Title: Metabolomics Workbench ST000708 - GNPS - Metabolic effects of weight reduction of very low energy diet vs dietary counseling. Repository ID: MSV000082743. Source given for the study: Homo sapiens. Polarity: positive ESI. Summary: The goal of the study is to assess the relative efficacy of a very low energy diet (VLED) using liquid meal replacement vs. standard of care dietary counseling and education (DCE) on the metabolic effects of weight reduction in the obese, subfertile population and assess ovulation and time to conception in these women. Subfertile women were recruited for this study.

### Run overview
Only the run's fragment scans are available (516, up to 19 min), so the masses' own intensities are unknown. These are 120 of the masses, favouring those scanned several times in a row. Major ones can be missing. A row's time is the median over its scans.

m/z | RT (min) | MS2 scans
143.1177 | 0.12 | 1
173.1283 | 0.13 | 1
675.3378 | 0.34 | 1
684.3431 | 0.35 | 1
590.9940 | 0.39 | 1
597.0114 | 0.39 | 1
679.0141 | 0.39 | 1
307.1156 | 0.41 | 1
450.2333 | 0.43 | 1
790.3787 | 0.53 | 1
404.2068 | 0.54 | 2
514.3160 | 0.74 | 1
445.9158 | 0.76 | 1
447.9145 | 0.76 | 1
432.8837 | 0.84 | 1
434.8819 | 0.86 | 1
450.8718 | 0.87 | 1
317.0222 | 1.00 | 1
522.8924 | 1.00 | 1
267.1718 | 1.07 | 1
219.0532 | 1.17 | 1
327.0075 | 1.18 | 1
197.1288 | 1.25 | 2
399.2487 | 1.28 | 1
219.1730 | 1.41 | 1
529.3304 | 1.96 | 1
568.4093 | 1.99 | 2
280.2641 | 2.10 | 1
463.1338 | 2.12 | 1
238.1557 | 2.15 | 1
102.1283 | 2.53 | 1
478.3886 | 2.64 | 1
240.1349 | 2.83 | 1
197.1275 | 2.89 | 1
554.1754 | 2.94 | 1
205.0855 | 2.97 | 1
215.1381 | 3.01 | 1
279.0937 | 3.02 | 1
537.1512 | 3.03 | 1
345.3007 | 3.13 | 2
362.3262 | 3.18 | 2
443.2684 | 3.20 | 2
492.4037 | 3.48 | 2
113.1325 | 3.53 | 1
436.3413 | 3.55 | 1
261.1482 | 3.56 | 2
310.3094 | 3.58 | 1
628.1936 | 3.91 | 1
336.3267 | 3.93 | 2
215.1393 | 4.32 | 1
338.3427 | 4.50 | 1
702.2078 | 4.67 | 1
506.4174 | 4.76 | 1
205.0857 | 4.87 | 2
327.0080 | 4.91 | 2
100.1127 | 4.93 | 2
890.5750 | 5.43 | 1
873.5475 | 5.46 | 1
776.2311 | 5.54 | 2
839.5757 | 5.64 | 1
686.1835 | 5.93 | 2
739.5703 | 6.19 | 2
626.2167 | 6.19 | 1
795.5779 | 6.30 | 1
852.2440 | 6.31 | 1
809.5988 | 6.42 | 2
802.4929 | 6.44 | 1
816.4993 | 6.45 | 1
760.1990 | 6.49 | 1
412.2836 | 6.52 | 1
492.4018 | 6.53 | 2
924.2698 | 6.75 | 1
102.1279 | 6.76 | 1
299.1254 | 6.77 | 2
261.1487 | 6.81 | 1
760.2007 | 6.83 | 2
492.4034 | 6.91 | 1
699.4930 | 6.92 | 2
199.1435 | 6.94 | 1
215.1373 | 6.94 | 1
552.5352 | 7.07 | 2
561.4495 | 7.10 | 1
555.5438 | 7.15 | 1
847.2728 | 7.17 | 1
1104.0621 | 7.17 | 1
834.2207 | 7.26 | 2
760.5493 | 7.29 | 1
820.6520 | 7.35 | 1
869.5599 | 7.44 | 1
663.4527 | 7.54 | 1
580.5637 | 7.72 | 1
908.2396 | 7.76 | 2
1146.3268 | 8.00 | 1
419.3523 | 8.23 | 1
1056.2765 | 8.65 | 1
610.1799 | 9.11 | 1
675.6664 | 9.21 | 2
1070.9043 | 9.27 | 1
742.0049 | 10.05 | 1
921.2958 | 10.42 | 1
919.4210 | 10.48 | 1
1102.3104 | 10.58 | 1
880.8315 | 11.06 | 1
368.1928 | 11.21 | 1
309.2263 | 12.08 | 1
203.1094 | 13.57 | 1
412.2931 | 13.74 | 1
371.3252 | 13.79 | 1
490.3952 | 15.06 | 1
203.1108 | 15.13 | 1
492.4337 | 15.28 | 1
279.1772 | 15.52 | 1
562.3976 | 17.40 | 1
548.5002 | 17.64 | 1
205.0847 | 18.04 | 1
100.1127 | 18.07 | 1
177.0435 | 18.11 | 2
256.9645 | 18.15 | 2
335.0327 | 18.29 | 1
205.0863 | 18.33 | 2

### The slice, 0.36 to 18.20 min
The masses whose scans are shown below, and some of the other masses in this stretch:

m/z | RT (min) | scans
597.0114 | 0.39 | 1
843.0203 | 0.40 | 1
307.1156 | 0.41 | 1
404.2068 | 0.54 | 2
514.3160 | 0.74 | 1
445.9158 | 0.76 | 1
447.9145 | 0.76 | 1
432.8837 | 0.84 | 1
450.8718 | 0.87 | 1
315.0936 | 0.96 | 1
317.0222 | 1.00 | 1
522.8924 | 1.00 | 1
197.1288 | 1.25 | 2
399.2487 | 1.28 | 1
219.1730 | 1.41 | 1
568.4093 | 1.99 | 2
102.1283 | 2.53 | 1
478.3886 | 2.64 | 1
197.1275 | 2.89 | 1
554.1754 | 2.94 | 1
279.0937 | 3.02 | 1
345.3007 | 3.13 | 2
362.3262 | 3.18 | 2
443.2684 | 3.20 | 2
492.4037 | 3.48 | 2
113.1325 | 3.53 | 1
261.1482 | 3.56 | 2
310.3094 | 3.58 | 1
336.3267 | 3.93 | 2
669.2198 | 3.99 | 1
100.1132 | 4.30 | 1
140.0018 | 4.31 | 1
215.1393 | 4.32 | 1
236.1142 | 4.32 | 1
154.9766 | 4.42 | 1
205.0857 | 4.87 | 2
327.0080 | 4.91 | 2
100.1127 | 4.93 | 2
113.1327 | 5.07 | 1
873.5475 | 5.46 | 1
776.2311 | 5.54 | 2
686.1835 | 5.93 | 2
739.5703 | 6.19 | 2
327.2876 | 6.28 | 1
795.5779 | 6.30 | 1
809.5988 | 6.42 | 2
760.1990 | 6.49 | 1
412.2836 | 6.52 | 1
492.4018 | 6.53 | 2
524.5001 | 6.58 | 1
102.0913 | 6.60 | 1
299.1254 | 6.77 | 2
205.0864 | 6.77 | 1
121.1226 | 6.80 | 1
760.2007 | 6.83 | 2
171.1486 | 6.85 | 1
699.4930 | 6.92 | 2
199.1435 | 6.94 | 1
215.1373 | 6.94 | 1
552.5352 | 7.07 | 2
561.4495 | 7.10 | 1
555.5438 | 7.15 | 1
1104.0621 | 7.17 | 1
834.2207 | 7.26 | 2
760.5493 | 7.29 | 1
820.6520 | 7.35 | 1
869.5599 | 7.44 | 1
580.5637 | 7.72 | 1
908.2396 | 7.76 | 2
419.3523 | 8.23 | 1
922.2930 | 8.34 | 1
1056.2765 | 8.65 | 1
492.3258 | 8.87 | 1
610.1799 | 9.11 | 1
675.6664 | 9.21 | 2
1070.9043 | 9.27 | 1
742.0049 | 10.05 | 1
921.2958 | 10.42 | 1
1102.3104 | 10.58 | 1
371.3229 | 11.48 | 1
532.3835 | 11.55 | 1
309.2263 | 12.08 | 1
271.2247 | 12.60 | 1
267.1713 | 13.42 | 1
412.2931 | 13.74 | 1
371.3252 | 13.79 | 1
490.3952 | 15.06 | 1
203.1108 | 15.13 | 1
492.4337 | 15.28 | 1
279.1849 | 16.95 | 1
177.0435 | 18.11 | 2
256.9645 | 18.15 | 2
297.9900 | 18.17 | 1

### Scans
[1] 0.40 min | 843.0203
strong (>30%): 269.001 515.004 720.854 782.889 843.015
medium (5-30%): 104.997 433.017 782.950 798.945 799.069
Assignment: Likely salt cluster ion: C20H30O20Na11+. A better scan would help confirm this.

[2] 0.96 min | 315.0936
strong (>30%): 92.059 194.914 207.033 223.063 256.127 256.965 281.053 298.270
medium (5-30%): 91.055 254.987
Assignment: Small ions: 91.055 C7H7+.

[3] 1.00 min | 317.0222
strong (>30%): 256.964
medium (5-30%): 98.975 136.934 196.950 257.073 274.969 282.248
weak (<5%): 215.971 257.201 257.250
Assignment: Likely inorganic or metal-containing ion.

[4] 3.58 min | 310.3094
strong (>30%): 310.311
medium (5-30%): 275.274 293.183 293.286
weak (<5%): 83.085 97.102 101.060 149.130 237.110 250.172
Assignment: Ion formula probably C20H40NO+.

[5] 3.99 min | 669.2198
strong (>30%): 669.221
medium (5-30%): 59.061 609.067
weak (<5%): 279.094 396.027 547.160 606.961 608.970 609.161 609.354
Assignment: Small ions: 59.061 C2H7N2+.

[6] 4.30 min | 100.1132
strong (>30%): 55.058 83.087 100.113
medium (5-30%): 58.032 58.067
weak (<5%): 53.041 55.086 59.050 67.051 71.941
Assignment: Mass differences fit NH3 to 83.087, C3H6 to 58.067.

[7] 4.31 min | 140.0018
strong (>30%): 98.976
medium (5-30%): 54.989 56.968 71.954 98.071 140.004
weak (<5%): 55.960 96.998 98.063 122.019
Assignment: Likely inorganic or metal-containing ion.

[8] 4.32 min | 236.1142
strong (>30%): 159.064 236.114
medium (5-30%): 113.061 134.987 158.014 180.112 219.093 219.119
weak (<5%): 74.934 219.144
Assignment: Ion formula probably C9H18NO6+. This spectrum alone may not be enough to confirm it.

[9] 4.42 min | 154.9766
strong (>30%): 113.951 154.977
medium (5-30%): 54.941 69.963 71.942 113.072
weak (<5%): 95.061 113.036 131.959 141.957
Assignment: Likely inorganic or metal-containing ion.

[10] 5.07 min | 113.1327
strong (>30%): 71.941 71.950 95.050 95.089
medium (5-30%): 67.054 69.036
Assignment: No annotation.

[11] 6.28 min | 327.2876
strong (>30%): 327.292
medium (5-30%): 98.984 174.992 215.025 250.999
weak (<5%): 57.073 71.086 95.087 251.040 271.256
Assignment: Small ions: 71.086 C5H11+.

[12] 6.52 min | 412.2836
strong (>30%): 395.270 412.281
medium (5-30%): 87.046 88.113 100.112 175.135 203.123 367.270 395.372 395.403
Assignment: Small ions: 100.112 C6H14N+, 88.113 C5H14N+.

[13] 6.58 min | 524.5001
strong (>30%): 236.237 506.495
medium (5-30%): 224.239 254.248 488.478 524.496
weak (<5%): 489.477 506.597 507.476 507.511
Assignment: Ion formula probably C33H66NO3+. A better scan would help confirm this.
Peak assignments:
- 507.476 = C33H63O3+ (NH3 lost)
- 506.495 = C33H64NO2+ (H2O lost)
- 488.478 = C33H62NO+ (2 H2O lost)
- 254.248 = C16H32NO+
- 236.237 = C16H30N+

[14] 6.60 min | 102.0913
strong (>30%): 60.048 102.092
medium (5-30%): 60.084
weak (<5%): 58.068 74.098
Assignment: Ion formula probably C5H12NO+. Much of the strong signal is not assigned to this ion.

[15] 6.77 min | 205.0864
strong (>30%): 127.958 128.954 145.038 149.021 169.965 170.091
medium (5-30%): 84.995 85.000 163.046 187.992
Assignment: Ion formula probably C12H13O3+. This spectrum alone may not be enough to confirm it. Much of the strong signal is not assigned to this ion.

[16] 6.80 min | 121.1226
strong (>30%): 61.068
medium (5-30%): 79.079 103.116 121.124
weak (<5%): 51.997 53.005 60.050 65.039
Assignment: Ion formula probably C6H17O2+. Much of the strong signal is not assigned to this ion.

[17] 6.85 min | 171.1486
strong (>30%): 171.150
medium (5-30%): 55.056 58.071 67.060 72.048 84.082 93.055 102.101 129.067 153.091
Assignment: Ion formula probably C9H19N2O+. This spectrum alone may not be enough to confirm it.

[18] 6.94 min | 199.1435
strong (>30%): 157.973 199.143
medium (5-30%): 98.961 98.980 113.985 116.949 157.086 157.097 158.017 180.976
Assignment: Mass differences fit C3H6 to 157.097.

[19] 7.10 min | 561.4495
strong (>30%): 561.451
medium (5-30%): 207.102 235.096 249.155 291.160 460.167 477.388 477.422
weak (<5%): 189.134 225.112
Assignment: Ion formula probably C33H62NaO5+. Another ion of the same compound would help confirm this.

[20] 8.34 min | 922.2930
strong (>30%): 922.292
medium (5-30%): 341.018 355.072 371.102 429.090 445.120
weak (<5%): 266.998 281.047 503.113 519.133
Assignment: Likely siloxane background ion.

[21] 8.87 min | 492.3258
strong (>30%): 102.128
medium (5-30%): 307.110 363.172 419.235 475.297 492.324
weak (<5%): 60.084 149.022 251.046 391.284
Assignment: Mass differences fit NH3 to 475.297. Small ions: 102.128 C6H16N+. Formula candidates: C27H46N3O3S+ 0.38.

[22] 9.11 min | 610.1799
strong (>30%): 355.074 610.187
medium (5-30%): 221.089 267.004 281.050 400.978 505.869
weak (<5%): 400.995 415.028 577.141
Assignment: Likely siloxane background ion.

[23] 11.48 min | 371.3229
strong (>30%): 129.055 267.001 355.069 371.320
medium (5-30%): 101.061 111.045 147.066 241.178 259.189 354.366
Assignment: Small ions: 111.045 C6H7O2+, 101.061 C5H9O2+.

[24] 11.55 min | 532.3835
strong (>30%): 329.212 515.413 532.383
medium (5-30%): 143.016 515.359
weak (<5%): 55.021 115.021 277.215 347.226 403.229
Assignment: Ion formula probably C28H54NO8+. Much of the strong signal is not assigned to this ion.

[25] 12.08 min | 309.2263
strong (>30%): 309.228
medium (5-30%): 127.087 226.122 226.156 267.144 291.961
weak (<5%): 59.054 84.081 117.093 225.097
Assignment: Small ions: 127.087 C6H11N2O+, 84.081 C5H10N+.

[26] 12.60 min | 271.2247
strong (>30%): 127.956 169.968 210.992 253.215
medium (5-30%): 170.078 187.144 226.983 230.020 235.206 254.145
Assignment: Mass differences fit H2O to 253.215.

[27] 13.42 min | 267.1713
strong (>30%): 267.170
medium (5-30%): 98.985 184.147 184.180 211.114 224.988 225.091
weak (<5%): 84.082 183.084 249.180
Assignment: Unknown.

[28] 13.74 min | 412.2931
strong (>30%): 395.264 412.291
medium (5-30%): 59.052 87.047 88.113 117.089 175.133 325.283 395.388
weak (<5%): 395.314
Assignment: No annotation.

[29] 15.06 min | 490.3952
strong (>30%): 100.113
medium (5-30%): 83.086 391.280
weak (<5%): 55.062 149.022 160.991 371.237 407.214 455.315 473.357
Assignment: Small ions: 100.113 C6H14N+, 83.086 C6H11+.

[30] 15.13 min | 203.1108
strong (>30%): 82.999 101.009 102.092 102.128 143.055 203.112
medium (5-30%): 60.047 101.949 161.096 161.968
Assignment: Unknown.

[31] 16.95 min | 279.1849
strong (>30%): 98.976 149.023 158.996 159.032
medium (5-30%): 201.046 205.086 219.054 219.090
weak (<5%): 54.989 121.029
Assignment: Likely calcium adduct ion: CaC12H31O4+.

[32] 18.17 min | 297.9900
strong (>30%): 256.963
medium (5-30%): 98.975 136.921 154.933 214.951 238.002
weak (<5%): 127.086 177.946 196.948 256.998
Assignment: Likely inorganic or metal-containing ion.

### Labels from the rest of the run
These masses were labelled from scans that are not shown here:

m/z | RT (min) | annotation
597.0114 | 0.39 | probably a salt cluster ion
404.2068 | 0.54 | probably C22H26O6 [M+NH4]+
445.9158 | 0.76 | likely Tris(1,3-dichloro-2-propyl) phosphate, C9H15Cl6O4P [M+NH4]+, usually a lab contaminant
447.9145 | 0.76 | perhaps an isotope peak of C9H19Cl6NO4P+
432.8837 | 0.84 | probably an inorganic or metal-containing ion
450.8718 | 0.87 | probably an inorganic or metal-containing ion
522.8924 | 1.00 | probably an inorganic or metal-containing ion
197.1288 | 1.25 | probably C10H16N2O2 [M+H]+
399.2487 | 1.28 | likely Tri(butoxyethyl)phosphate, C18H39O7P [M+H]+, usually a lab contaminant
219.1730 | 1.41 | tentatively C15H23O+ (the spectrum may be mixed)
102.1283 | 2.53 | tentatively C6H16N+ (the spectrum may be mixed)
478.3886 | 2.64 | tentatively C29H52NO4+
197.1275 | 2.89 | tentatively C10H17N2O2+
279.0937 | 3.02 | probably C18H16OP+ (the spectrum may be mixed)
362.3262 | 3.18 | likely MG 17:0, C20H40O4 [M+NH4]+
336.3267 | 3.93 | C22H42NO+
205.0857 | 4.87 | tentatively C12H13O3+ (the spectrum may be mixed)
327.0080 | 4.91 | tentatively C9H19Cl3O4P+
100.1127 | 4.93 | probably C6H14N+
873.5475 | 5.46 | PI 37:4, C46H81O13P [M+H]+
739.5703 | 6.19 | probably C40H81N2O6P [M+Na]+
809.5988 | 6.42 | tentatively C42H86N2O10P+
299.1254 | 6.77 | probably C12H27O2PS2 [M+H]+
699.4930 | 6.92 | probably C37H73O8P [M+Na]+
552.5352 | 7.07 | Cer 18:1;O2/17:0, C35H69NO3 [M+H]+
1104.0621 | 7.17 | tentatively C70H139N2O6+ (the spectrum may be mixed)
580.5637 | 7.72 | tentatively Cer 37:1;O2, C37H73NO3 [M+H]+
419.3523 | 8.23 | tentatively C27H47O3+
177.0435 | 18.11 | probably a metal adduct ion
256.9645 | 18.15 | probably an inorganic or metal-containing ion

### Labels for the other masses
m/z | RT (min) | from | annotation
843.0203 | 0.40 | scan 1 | probably a salt cluster ion
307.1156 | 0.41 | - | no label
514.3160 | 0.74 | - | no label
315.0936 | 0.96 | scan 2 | no label
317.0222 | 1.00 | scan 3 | probably an inorganic or metal-containing ion
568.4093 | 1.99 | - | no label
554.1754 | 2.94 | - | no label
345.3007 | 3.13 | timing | probably [M+H]+ of the molecule that gives 362.3262 (likely MG 17:0)
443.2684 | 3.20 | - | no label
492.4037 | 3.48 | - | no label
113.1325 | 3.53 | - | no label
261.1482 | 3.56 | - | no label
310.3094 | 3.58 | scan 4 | tentatively C20H40NO+
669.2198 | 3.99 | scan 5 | no label
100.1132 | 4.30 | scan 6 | no label
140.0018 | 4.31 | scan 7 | probably an inorganic or metal-containing ion
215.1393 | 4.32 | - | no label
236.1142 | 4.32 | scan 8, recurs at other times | tentatively C9H18NO6+ (perhaps background, or a peak's tail)
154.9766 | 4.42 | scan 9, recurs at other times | probably an inorganic or metal-containing ion (perhaps background, or a peak's tail)
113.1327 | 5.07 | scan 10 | no label
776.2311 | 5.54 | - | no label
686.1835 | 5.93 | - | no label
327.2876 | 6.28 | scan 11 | no label
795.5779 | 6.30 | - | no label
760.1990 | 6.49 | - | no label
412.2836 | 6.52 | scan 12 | no label
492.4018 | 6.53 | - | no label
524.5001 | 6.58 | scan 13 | tentatively C33H66NO3+
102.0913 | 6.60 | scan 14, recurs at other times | tentatively C5H12NO+ (the spectrum may be mixed) (perhaps background, or a peak's tail)
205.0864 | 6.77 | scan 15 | tentatively C12H13O3+ (the spectrum may be mixed)
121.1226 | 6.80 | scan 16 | tentatively C6H17O2+ (the spectrum may be mixed)
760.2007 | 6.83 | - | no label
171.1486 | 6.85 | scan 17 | tentatively C9H19N2O+
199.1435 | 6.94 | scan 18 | no label
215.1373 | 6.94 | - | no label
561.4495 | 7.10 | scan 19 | tentatively C33H62NaO5+
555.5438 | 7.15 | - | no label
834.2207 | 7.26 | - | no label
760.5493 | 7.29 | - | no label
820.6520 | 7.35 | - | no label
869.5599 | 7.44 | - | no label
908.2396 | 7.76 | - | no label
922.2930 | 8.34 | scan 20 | probably a siloxane background ion
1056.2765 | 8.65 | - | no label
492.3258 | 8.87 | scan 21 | no label
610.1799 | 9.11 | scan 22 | probably a siloxane background ion
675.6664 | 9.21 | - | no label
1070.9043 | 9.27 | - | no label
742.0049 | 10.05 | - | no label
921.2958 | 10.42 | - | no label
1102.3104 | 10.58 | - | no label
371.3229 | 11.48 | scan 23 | no label
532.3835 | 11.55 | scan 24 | tentatively C28H54NO8+ (the spectrum may be mixed)
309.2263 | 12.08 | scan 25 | no label
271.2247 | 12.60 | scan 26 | no label
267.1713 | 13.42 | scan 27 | no label
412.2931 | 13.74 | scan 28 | no label
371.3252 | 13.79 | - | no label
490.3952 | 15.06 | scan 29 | no label
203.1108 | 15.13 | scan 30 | no label
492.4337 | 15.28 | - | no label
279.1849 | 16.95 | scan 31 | probably a calcium adduct ion
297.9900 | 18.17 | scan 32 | probably an inorganic or metal-containing ion

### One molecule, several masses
- At 3.18 min, 2 masses probably come from one molecule, likely MG 17:0 (C20H40O4): 362.3262 [M+NH4]+ and 345.3007 [M+H]+.